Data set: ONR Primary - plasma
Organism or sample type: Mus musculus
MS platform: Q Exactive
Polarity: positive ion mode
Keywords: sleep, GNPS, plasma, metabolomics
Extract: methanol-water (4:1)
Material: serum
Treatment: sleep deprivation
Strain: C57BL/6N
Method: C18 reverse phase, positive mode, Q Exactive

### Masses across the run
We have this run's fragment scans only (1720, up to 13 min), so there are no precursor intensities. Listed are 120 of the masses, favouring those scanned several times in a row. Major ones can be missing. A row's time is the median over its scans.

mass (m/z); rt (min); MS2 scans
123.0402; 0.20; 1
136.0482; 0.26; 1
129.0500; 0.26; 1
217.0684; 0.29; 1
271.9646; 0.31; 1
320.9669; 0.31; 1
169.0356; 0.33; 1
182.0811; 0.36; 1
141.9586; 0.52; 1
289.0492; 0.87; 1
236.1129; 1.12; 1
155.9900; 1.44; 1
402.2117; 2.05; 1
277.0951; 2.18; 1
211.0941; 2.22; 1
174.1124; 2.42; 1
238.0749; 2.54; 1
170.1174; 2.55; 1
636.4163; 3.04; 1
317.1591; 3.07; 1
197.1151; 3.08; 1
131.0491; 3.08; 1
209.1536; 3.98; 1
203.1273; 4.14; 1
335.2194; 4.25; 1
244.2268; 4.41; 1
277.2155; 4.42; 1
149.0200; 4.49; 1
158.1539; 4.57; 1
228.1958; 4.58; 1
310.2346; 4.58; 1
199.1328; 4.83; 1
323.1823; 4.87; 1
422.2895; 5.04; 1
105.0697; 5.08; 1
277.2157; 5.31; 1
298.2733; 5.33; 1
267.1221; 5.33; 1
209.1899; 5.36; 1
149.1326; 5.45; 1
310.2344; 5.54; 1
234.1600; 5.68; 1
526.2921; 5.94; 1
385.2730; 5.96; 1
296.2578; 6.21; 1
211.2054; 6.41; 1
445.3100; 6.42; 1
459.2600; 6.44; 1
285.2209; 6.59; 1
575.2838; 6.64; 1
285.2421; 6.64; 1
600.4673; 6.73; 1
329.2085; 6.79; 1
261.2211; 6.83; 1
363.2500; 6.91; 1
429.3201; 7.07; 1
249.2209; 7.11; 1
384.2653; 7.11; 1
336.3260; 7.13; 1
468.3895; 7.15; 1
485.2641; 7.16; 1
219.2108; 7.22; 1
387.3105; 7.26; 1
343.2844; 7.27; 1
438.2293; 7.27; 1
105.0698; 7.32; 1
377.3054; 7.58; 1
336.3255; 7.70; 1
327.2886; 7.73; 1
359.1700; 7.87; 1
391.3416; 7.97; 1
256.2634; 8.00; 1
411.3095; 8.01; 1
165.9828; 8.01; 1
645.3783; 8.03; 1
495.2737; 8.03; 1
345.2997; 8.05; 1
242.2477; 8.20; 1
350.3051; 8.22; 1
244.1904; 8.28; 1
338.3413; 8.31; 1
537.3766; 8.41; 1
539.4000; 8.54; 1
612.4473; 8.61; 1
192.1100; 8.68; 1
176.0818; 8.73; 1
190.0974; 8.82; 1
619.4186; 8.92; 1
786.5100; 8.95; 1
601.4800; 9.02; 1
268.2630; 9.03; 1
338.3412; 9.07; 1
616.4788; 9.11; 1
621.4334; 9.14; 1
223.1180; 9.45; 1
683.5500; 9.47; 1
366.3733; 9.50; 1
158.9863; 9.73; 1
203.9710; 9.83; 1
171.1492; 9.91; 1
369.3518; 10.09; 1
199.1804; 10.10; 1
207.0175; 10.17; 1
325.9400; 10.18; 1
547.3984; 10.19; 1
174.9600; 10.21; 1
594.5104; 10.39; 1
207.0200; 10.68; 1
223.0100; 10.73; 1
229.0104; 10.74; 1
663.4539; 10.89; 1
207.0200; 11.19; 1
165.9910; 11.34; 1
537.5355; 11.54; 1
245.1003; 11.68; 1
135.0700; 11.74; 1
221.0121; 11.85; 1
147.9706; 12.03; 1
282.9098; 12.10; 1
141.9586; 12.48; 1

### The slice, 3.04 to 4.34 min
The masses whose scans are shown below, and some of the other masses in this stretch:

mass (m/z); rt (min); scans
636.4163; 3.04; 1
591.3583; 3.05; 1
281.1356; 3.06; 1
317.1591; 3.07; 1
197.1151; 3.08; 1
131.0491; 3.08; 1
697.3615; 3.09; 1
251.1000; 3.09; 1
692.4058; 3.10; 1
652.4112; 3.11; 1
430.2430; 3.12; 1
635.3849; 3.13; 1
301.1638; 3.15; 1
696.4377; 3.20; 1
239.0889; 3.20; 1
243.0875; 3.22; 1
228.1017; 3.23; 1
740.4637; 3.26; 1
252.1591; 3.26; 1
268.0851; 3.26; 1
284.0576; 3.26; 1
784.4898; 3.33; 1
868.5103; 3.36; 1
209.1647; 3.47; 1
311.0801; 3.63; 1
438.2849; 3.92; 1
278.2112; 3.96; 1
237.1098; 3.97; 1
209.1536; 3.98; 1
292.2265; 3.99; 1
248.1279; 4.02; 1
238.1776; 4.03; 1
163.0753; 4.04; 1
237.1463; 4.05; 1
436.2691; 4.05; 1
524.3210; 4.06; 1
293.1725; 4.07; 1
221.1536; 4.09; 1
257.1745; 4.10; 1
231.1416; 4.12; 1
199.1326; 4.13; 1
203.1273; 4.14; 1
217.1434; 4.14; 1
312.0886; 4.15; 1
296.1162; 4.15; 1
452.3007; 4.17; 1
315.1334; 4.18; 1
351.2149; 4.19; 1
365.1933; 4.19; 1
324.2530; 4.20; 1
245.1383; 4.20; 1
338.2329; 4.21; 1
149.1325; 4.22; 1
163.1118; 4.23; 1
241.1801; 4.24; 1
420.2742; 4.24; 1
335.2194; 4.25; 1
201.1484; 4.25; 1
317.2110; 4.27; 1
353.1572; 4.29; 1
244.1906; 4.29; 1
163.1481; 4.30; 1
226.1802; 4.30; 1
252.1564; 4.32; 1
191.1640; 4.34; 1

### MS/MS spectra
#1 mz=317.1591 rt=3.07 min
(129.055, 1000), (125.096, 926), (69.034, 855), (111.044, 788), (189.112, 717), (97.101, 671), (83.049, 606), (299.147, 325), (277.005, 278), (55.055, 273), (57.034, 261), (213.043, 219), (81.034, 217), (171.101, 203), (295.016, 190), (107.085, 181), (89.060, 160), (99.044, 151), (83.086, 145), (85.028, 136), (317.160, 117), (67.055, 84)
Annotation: Ion formula C15H25O7+; adduct and structure open.
Fragment ions: 317.160 C15H25O7+ precursor; 189.112 C9H17O4+; 171.101 C9H15O3+; 129.055 C6H9O3+; 125.096 C8H13O+; 111.044 C6H7O2+; 107.085 C8H11+; 99.044 C5H7O2+; 97.101 C7H13+; 89.060 C4H9O2+; 85.028 C4H5O2+; 83.086 C6H11+; 83.049 C5H7O+; 81.034 C5H5O+; 69.034 C4H5O+; 67.055 C5H7+; 57.034 C3H5O+; 55.055 C4H7+

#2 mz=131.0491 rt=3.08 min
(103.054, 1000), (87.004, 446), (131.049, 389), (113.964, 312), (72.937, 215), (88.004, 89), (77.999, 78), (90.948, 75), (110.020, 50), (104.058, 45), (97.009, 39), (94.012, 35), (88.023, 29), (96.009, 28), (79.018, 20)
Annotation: Ion formula C9H7O+; adduct and structure open.
Structure candidates, most likely first: 22% Cinnamic acid, O=C(O)C=Cc1ccccc1 as [M+H-H2O]+; 4% Indenone, O=C1C=Cc2ccccc21 as [M+H]+; 74% something else
Fragment ions: 131.049 C9H7O+ precursor; 103.054 C8H7+

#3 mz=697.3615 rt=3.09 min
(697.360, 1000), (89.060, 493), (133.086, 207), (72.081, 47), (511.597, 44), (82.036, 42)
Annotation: Ion C30H58NaO16+, likely [M+Na]+ of C30H58O16; structure open. This ion alone may not settle the call.
Fragment ions: 697.360 C30H58NaO16+ precursor; 133.086 C6H13O3+; 89.060 C4H9O2+

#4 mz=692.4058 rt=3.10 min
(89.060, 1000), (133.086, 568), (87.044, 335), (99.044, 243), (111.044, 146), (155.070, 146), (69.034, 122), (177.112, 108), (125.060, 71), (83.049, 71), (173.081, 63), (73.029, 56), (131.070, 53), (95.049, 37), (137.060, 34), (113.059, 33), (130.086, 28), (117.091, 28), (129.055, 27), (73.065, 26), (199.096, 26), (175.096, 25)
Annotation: Comes out with scan 3, and together they fit one molecule, C30H58O16, as [M+Na]+ there and [M+NH4]+ here. So this ion is probably C30H62NO16+.
Fragment ions: 177.112 C8H17O4+; 173.081 C8H13O4+; 155.070 C8H11O3+; 133.086 C6H13O3+; 131.070 C6H11O3+; 125.060 C7H9O2+; 111.044 C6H7O2+; 99.044 C5H7O2+; 89.060 C4H9O2+; 87.044 C4H7O2+; 83.049 C5H7O+; 73.029 C3H5O2+; 69.034 C4H5O+

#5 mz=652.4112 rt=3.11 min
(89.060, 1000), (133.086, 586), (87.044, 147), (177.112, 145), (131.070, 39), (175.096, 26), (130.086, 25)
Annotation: Formula C28H58O15, ion [M+NH4]+. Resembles HO-PEG14-OH (OCCOCCOCCOCCOCCOCCOCCOCCOCCOCCOCCOCCOCCOCCO) but not peak for peak; possibly an isomer.
Fragment ions: 177.112 C8H17O4+; 175.096 C8H15O4+; 133.086 C6H13O3+; 131.070 C6H11O3+; 89.060 C4H9O2+; 87.044 C4H7O2+

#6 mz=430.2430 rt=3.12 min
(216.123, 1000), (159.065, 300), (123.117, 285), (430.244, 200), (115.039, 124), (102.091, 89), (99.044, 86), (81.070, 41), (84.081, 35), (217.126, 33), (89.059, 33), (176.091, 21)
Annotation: Ion formula C21H36NO8+; adduct and structure open.
Fragment ions: 430.244 C21H36NO8+ precursor; 216.123 C10H18NO4+; 159.065 C7H11O4+; 123.117 C9H15+; 115.039 C5H7O3+; 102.091 C5H12NO+; 99.044 C5H7O2+; 81.070 C6H9+

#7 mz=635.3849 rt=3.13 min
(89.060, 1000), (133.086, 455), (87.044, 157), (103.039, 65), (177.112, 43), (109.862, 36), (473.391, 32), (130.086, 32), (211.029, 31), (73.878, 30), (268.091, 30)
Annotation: Appears at about the same time as scan 5, and together they fit one molecule, C28H58O15, as [M+NH4]+ there and [M+H]+ here. [M+H]+ of C28H58O15, probably HO-PEG14-OH, OCCOCCOCCOCCOCCOCCOCCOCCOCCOCCOCCOCCOCCOCCO.
Structure candidates for C28H58O15 [M+H]+, most likely first: 82% HO-PEG14-OH, OCCOCCOCCOCCOCCOCCOCCOCCOCCOCCOCCOCCOCCOCCO; 18% something else
Fragment ions: 177.112 C8H17O4+ from *CCOCCOCCOCCO; 133.086 C6H13O3+ from *CCOCCOCCO; 103.039 C4H7O3+; 89.060 C4H9O2+ from *CCOCCO; 87.044 C4H7O2+

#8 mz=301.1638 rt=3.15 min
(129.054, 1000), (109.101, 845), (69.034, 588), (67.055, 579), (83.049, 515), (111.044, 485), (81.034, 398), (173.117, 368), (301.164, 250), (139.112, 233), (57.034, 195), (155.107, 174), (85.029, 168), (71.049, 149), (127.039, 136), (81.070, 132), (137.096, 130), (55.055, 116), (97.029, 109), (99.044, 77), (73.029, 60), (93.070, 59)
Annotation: Ion formula C15H25O6+; adduct and structure open.
Fragment ions: 301.164 C15H25O6+ precursor; 173.117 C9H17O3+; 155.107 C9H15O2+; 139.112 C9H15O+; 137.096 C9H13O+; 129.054 C6H9O3+; 127.039 C6H7O3+; 111.044 C6H7O2+; 109.101 C8H13+; 99.044 C5H7O2+; 97.029 C5H5O2+; 93.070 C7H9+; 85.029 C4H5O2+; 83.049 C5H7O+; 81.070 C6H9+; 81.034 C5H5O+; 73.029 C3H5O2+; 71.049 C4H7O+; 69.034 C4H5O+; 67.055 C5H7+; 57.034 C3H5O+; 55.055 C4H7+

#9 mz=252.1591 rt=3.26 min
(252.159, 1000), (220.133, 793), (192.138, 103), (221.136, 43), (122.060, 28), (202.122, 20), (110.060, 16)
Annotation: Ion C14H22NO3+, likely [M+H]+ of C14H21NO3; structure open.
Structure candidates for C14H21NO3 [M+H]+, most likely first: 10% COC(=O)CCCCCCCc1ccc(O)cn1 (in silico); 90% something else
Fragment ions: 252.159 C14H22NO3+ precursor; 220.133 C13H18NO2+; 192.138 C12H18NO+

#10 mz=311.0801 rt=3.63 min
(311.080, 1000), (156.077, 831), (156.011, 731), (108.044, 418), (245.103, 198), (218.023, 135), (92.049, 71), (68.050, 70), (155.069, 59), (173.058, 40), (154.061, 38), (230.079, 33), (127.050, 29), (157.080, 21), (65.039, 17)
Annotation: Neutral formula C12H14N4O4S ([M+H]+); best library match Sulfadimethoxine, SMILES O(C)c1nc(NS(=O)(=O)c2ccc(N)cc2)cc(OC)n1. Alternative with the same formula: Sulfadoxine (COc1ncnc(NS(=O)(=O)c2ccc(N)cc2)c1OC).
Fragment ions: 311.080 C12H15N4O4S+ precursor; 245.103 C12H13N4O2+; 218.023 C6H8N3O4S+; 156.077 C6H10N3O2+; 156.011 C6H6NO2S+; 154.061 C6H8N3O2+; 127.050 C5H7N2O2+; 108.044 C6H6NO+; 92.049 C6H6N+; 65.039 C5H5+

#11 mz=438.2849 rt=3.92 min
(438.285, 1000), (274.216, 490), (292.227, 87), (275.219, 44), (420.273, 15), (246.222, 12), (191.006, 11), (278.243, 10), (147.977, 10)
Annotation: Best ion formula, uncertain: C24H40NO6+.
Fragment ions: 438.285 C24H40NO6+ precursor; 292.227 C18H30NO2+; 274.216 C18H28NO+

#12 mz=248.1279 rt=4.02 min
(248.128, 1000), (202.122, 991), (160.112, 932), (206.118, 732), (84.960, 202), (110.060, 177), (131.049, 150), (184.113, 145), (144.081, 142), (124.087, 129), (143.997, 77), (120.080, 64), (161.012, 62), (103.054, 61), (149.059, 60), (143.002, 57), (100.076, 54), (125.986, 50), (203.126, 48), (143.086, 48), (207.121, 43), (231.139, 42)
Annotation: Ion C14H18NO3+, likely [M+H]+ of C14H17NO3; structure open.
Structure candidates for C14H17NO3 [M+H]+, most likely first: 44% 2-(4-oxopent-2-en-2-ylamino)-3-phenylpropanoic acid, CC(=O)C=C(C)NC(Cc1ccccc1)C(=O)O; 56% something else
Fragment ions: 248.128 C14H18NO3+ precursor; 206.118 C12H16NO2+; 202.122 C13H16NO+; 184.113 C13H14N+; 160.112 C11H14N+; 149.059 C9H9O2+; 144.081 C10H10N+; 143.086 C11H11+; 131.049 C9H7O+; 120.080 C8H10N+; 110.060 C6H8NO+; 103.054 C8H7+; 100.076 C5H10NO+

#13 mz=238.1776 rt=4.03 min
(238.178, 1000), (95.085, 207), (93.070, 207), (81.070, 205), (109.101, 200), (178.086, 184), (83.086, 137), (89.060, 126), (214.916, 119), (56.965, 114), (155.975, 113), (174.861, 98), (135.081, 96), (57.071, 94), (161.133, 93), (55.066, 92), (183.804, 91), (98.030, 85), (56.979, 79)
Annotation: Ion formula C12H25NNaO2+; adduct and structure open. This ion alone may not settle the call.
Fragment ions: 238.178 C12H25NNaO2+ precursor; 161.133 C12H17+; 109.101 C8H13+; 95.085 C7H11+; 93.070 C7H9+; 83.086 C6H11+; 81.070 C6H9+; 57.071 C4H9+

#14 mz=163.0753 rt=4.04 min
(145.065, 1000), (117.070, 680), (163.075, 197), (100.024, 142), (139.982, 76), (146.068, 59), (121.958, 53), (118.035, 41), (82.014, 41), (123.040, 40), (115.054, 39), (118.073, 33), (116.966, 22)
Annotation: Ion formula C10H11O2+; adduct and structure open. May be an in-source fragment.
Fragment ions: 163.075 C10H11O2+ precursor; 145.065 C10H9O+; 117.070 C9H9+

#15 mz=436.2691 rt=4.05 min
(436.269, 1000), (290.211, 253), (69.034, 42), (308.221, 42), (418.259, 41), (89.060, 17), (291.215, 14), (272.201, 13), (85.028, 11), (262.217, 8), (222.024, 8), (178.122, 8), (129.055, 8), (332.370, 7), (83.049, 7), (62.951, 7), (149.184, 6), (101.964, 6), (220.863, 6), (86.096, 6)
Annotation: Ion formula C24H38NO6+; adduct and structure open.
Fragment ions: 436.269 C24H38NO6+ precursor; 418.259 C24H36NO5+; 308.221 C18H30NO3+; 290.211 C18H28NO2+; 272.201 C18H26NO+; 85.028 C4H5O2+; 69.034 C4H5O+

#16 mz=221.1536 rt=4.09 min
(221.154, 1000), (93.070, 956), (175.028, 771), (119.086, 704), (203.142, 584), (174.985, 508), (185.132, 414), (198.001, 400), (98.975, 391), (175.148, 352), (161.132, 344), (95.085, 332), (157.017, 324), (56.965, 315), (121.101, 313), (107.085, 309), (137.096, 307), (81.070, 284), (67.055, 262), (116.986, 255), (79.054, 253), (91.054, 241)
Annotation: Ion formula C14H21O2+; adduct and structure open.
Fragment ions: 221.154 C14H21O2+ precursor; 203.142 C14H19O+; 185.132 C14H17+; 175.148 C13H19+; 161.132 C12H17+; 137.096 C9H13O+; 121.101 C9H13+; 119.086 C9H11+; 107.085 C8H11+; 95.085 C7H11+; 93.070 C7H9+; 91.054 C7H7+; 81.070 C6H9+; 79.054 C6H7+; 67.055 C5H7+

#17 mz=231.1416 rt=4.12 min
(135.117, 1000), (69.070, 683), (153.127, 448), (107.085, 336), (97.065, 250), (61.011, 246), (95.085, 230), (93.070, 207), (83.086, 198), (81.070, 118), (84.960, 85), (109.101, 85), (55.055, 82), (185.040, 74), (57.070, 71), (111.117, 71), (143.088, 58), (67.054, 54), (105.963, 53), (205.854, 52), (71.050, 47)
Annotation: Ion formula C12H23O2S+; adduct and structure open.
Fragment ions: 153.127 C10H17O+; 143.088 C8H15S+; 135.117 C10H15+; 111.117 C8H15+; 109.101 C8H13+; 107.085 C8H11+; 97.065 C6H9O+; 95.085 C7H11+; 93.070 C7H9+; 83.086 C6H11+; 81.070 C6H9+; 71.050 C4H7O+; 69.070 C5H9+; 67.054 C5H7+; 61.011 C2H5S+; 57.070 C4H9+; 55.055 C4H7+

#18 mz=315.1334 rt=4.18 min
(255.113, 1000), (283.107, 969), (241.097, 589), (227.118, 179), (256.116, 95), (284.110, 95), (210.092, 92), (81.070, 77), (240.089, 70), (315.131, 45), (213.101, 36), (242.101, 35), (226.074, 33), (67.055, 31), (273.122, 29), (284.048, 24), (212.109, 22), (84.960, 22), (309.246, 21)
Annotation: Ion formula C17H19N2O4+; adduct and structure open.
Fragment ions: 315.131 C17H19N2O4+ precursor; 283.107 C16H15N2O3+; 255.113 C15H15N2O2+; 241.097 C14H13N2O2+; 227.118 C14H15N2O+; 210.092 C14H12NO+; 81.070 C6H9+

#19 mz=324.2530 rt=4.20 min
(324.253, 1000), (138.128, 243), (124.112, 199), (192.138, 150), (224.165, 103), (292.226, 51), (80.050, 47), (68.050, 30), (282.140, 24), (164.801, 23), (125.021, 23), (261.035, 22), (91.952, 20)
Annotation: Ion formula C19H34NO3+; adduct and structure open.
Structure candidates for C19H33NO3 [M+H]+, most likely first: 9% CCCC1OC(=O)C=C(N2CCCC2C(CC)(CC)OC)C1C; 8% CCC(O)C(C)=CCC(C)C=C1CN2CCCC2C(C)(O)C1O; 7% CCC(CC)(OC)C1CCCN1C1=CC(=O)OC(C(C)C)C1C; 76% something else
Fragment ions: 324.253 C19H34NO3+ precursor; 292.226 C18H30NO2+; 224.165 C13H22NO2+; 192.138 C12H18NO+; 138.128 C9H16N+; 124.112 C8H14N+; 80.050 C5H6N+; 68.050 C4H6N+

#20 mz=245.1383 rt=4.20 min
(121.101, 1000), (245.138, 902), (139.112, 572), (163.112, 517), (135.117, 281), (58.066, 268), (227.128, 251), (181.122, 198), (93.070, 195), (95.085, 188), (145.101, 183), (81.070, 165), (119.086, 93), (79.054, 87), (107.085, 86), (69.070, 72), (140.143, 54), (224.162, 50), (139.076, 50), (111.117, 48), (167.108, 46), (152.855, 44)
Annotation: Ion formula C12H21O5+; adduct and structure open.
Fragment ions: 245.138 C12H21O5+ precursor; 227.128 C12H19O4+; 181.122 C11H17O2+; 163.112 C11H15O+; 145.101 C11H13+; 139.112 C9H15O+; 139.076 C8H11O2+; 135.117 C10H15+; 121.101 C9H13+; 119.086 C9H11+; 111.117 C8H15+; 107.085 C8H11+; 95.085 C7H11+; 93.070 C7H9+; 81.070 C6H9+; 79.054 C6H7+; 69.070 C5H9+

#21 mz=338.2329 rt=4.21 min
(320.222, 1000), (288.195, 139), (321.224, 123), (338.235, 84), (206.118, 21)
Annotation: Ion C19H32NO4+, likely [M+H]+ of C19H31NO4; structure open.
Structure candidates for C19H31NO4 [M+H]+, most likely first: 48% CCCCCC(O)C=Cc1ocnc1CCCCCCC(=O)OC; 3% COC1CCC2CC3N(C)CCC4(C(C)C(=O)CCC34O)C2C1O; 49% something else
Fragment ions: 338.235 C19H32NO4+ precursor; 320.222 C19H30NO3+; 288.195 C18H26NO2+

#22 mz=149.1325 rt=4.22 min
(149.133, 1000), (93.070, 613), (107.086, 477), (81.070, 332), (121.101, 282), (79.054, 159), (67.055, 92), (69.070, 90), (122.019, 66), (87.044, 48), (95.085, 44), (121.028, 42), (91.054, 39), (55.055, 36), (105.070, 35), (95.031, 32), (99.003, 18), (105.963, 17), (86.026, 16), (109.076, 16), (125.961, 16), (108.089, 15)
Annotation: Ion formula C11H17+; adduct and structure open.
Fragment ions: 149.133 C11H17+ precursor; 121.101 C9H13+; 107.086 C8H11+; 105.070 C8H9+; 95.085 C7H11+; 93.070 C7H9+; 91.054 C7H7+; 81.070 C6H9+; 79.054 C6H7+; 69.070 C5H9+; 67.055 C5H7+; 55.055 C4H7+

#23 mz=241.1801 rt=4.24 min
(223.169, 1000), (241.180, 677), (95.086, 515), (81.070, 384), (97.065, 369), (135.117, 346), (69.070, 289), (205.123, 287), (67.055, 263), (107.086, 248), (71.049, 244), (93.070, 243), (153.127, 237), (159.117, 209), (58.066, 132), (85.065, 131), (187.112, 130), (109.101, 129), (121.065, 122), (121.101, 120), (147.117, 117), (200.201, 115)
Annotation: Ion formula C14H25O3+; adduct and structure open.
Fragment ions: 241.180 C14H25O3+ precursor; 223.169 C14H23O2+; 159.117 C12H15+; 153.127 C10H17O+; 147.117 C11H15+; 135.117 C10H15+; 121.101 C9H13+; 121.065 C8H9O+; 109.101 C8H13+; 107.086 C8H11+; 97.065 C6H9O+; 95.086 C7H11+; 93.070 C7H9+; 85.065 C5H9O+; 81.070 C6H9+; 71.049 C4H7O+; 69.070 C5H9+; 67.055 C5H7+

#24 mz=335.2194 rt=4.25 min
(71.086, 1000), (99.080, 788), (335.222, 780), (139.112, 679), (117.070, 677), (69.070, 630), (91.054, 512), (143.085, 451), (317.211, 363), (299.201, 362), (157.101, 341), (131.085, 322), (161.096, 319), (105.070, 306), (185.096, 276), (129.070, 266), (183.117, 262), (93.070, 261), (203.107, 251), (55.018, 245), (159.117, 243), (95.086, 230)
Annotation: Ion formula C20H31O4+; adduct and structure open.
Structure candidates for C20H32O5 [M+H-H2O]+, most likely first: 21% 15-keto-PGF2alpha (LMFA03010026), CCCCCC(=O)C=CC1C(O)CC(O)C1CC=CCCCC(=O)O; 79% something else
Fragment ions: 335.222 C20H31O4+ precursor; 317.211 C20H29O3+; 299.201 C20H27O2+; 203.107 C13H15O2+; 183.117 C14H15+; 161.096 C11H13O+; 159.117 C12H15+; 157.101 C12H13+; 143.085 C11H11+; 139.112 C9H15O+; 131.085 C10H11+; 129.070 C10H9+; 117.070 C9H9+; 105.070 C8H9+; 99.080 C6H11O+; 95.086 C7H11+; 93.070 C7H9+; 91.054 C7H7+; 71.086 C5H11+; 69.070 C5H9+; 55.018 C3H3O+

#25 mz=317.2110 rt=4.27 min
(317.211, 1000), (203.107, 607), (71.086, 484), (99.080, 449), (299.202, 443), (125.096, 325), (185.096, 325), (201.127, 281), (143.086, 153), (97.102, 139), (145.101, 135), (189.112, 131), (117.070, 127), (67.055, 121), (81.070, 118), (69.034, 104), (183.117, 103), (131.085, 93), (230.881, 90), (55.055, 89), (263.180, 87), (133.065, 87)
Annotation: Best ion formula, uncertain: C20H29O3+. May be an in-source fragment.
Fragment ions: 317.211 C20H29O3+ precursor; 299.202 C20H27O2+; 263.180 C20H23+; 203.107 C13H15O2+; 201.127 C14H17O+; 185.096 C13H13O+; 183.117 C14H15+; 145.101 C11H13+; 143.086 C11H11+; 133.065 C9H9O+; 131.085 C10H11+; 125.096 C8H13O+; 117.070 C9H9+; 99.080 C6H11O+; 97.102 C7H13+; 81.070 C6H9+; 71.086 C5H11+; 69.034 C4H5O+; 67.055 C5H7+; 55.055 C4H7+

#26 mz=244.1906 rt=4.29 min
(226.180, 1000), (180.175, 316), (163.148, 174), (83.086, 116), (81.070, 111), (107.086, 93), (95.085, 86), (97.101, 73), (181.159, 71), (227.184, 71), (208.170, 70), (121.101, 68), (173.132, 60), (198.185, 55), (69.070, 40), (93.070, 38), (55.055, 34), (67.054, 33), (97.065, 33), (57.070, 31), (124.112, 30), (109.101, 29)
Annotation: Ion C13H26NO3+, likely [M+H]+ of C13H25NO3; structure open.
Structure candidates for C13H25NO3 [M+H]+, most likely first: 21% 13-amino-13-oxotridecanoic acid, NC(=O)CCCCCCCCCCCC(=O)O (in silico); 79% something else
Fragment ions: 226.180 C13H24NO2+; 208.170 C13H22NO+; 198.185 C12H24NO+; 181.159 C12H21O+; 180.175 C12H22N+; 173.132 C13H17+; 163.148 C12H19+; 121.101 C9H13+; 107.086 C8H11+; 97.101 C7H13+; 95.085 C7H11+; 83.086 C6H11+; 81.070 C6H9+; 69.070 C5H9+

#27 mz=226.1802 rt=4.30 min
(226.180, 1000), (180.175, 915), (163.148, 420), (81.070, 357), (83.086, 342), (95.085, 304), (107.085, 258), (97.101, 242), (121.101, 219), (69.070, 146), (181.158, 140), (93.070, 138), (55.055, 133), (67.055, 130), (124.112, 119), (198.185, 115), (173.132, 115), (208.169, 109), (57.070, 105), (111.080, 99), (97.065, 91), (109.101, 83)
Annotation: Appears at about the same time as scan 26, and together they fit one molecule, C13H25NO3, as [M+H]+ there and [M+H-H2O]+ here. The ion is then C13H24NO2+.
Fragment ions: 226.180 C13H24NO2+ precursor; 181.158 C12H21O+; 180.175 C12H22N+; 163.148 C12H19+; 124.112 C8H14N+; 121.101 C9H13+; 111.080 C7H11O+; 109.101 C8H13+; 107.085 C8H11+; 97.101 C7H13+; 97.065 C6H9O+; 95.085 C7H11+; 93.070 C7H9+; 83.086 C6H11+; 81.070 C6H9+; 69.070 C5H9+; 67.055 C5H7+; 57.070 C4H9+; 55.055 C4H7+

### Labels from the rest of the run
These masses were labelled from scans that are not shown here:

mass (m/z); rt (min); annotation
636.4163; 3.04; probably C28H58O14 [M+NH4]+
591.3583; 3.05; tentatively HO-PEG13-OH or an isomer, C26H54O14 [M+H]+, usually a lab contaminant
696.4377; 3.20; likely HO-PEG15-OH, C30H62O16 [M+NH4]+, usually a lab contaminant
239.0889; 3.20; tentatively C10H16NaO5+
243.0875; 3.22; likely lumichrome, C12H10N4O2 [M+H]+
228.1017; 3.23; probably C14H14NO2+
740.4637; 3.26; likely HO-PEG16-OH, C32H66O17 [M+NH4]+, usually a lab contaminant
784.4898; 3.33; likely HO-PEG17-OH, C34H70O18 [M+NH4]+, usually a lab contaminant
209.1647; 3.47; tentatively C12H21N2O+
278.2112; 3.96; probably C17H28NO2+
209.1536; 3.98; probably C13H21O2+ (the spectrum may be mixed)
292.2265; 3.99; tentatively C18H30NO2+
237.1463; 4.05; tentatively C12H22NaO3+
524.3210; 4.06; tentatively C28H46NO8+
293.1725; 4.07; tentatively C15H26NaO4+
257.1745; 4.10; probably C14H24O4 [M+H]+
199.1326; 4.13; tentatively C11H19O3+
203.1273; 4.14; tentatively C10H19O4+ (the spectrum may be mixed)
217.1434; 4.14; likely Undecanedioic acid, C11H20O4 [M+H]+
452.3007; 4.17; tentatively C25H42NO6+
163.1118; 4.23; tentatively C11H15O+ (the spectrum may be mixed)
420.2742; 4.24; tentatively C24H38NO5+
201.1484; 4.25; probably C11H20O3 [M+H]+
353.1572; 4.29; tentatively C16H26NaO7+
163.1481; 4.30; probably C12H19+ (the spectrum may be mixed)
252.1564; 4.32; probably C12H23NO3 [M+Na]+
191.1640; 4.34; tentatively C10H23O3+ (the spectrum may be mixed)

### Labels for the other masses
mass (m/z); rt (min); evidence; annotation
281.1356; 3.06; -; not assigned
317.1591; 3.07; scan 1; C15H25O7+
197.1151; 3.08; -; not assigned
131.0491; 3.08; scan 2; C9H7O+
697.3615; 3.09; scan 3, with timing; probably [M+Na]+ of the molecule that gives 692.4058 (C30H58O16), in a PEG-type series, so probably a contaminant
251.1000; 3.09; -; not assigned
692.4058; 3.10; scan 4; probably C30H58O16 [M+NH4]+, in a PEG-type series, so probably a contaminant
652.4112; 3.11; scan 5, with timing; probably [M+NH4]+ of the molecule that gives 635.3849 (likely HO-PEG14-OH), usually a lab contaminant
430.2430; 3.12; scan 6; C21H36NO8+
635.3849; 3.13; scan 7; likely HO-PEG14-OH, C28H58O15 [M+H]+, usually a lab contaminant
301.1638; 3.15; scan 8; C15H25O6+
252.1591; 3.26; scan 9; probably C14H21NO3 [M+H]+
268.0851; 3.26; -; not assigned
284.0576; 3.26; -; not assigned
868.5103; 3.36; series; likely a PEG-type polymer or detergent, one of a series 44.026 Da apart in neutral mass
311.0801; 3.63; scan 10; putatively Sulfadimethoxine or an isomer, C12H14N4O4S [M+H]+, often an added standard
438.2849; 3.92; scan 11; tentatively C24H40NO6+
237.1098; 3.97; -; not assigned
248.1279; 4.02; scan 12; probably C14H17NO3 [M+H]+
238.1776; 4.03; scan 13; probably C12H25NNaO2+
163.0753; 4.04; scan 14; C10H11O2+
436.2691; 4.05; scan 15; C24H38NO6+
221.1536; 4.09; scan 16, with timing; probably [M+H-2H2O]+ of the molecule that gives 257.1745 (C14H24O4)
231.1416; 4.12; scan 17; C12H23O2S+
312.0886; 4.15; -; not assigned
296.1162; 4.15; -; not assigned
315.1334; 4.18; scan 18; C17H19N2O4+
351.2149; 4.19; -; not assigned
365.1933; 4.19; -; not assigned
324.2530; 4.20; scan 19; C19H34NO3+
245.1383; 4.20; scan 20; C12H21O5+
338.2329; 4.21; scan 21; probably C19H31NO4 [M+H]+
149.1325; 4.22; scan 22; C11H17+
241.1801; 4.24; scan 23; C14H25O3+
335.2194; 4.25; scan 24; C20H31O4+
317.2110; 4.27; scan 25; tentatively C20H29O3+
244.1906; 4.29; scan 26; probably C13H25NO3 [M+H]+
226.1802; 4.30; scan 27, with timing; probably [M+H-H2O]+ of the molecule that gives 244.1906 (C13H25NO3)

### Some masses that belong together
- At 3.10 min, 2 masses probably come from one molecule, C30H58O16, in a PEG-type series, so probably a contaminant: 692.4058 [M+NH4]+ and 697.3615 [M+Na]+.
- At 3.13 min, 2 masses probably come from one molecule, likely HO-PEG14-OH (C28H58O15), usually a lab contaminant: 635.3849 [M+H]+ and 652.4112 [M+NH4]+.
- At 4.10 min, 2 masses probably come from one molecule, C14H24O4: 257.1745 [M+H]+ and 221.1536 [M+H-2H2O]+.
- At 4.29 min, 2 masses probably come from one molecule, C13H25NO3: 244.1906 [M+H]+ and 226.1802 [M+H-H2O]+.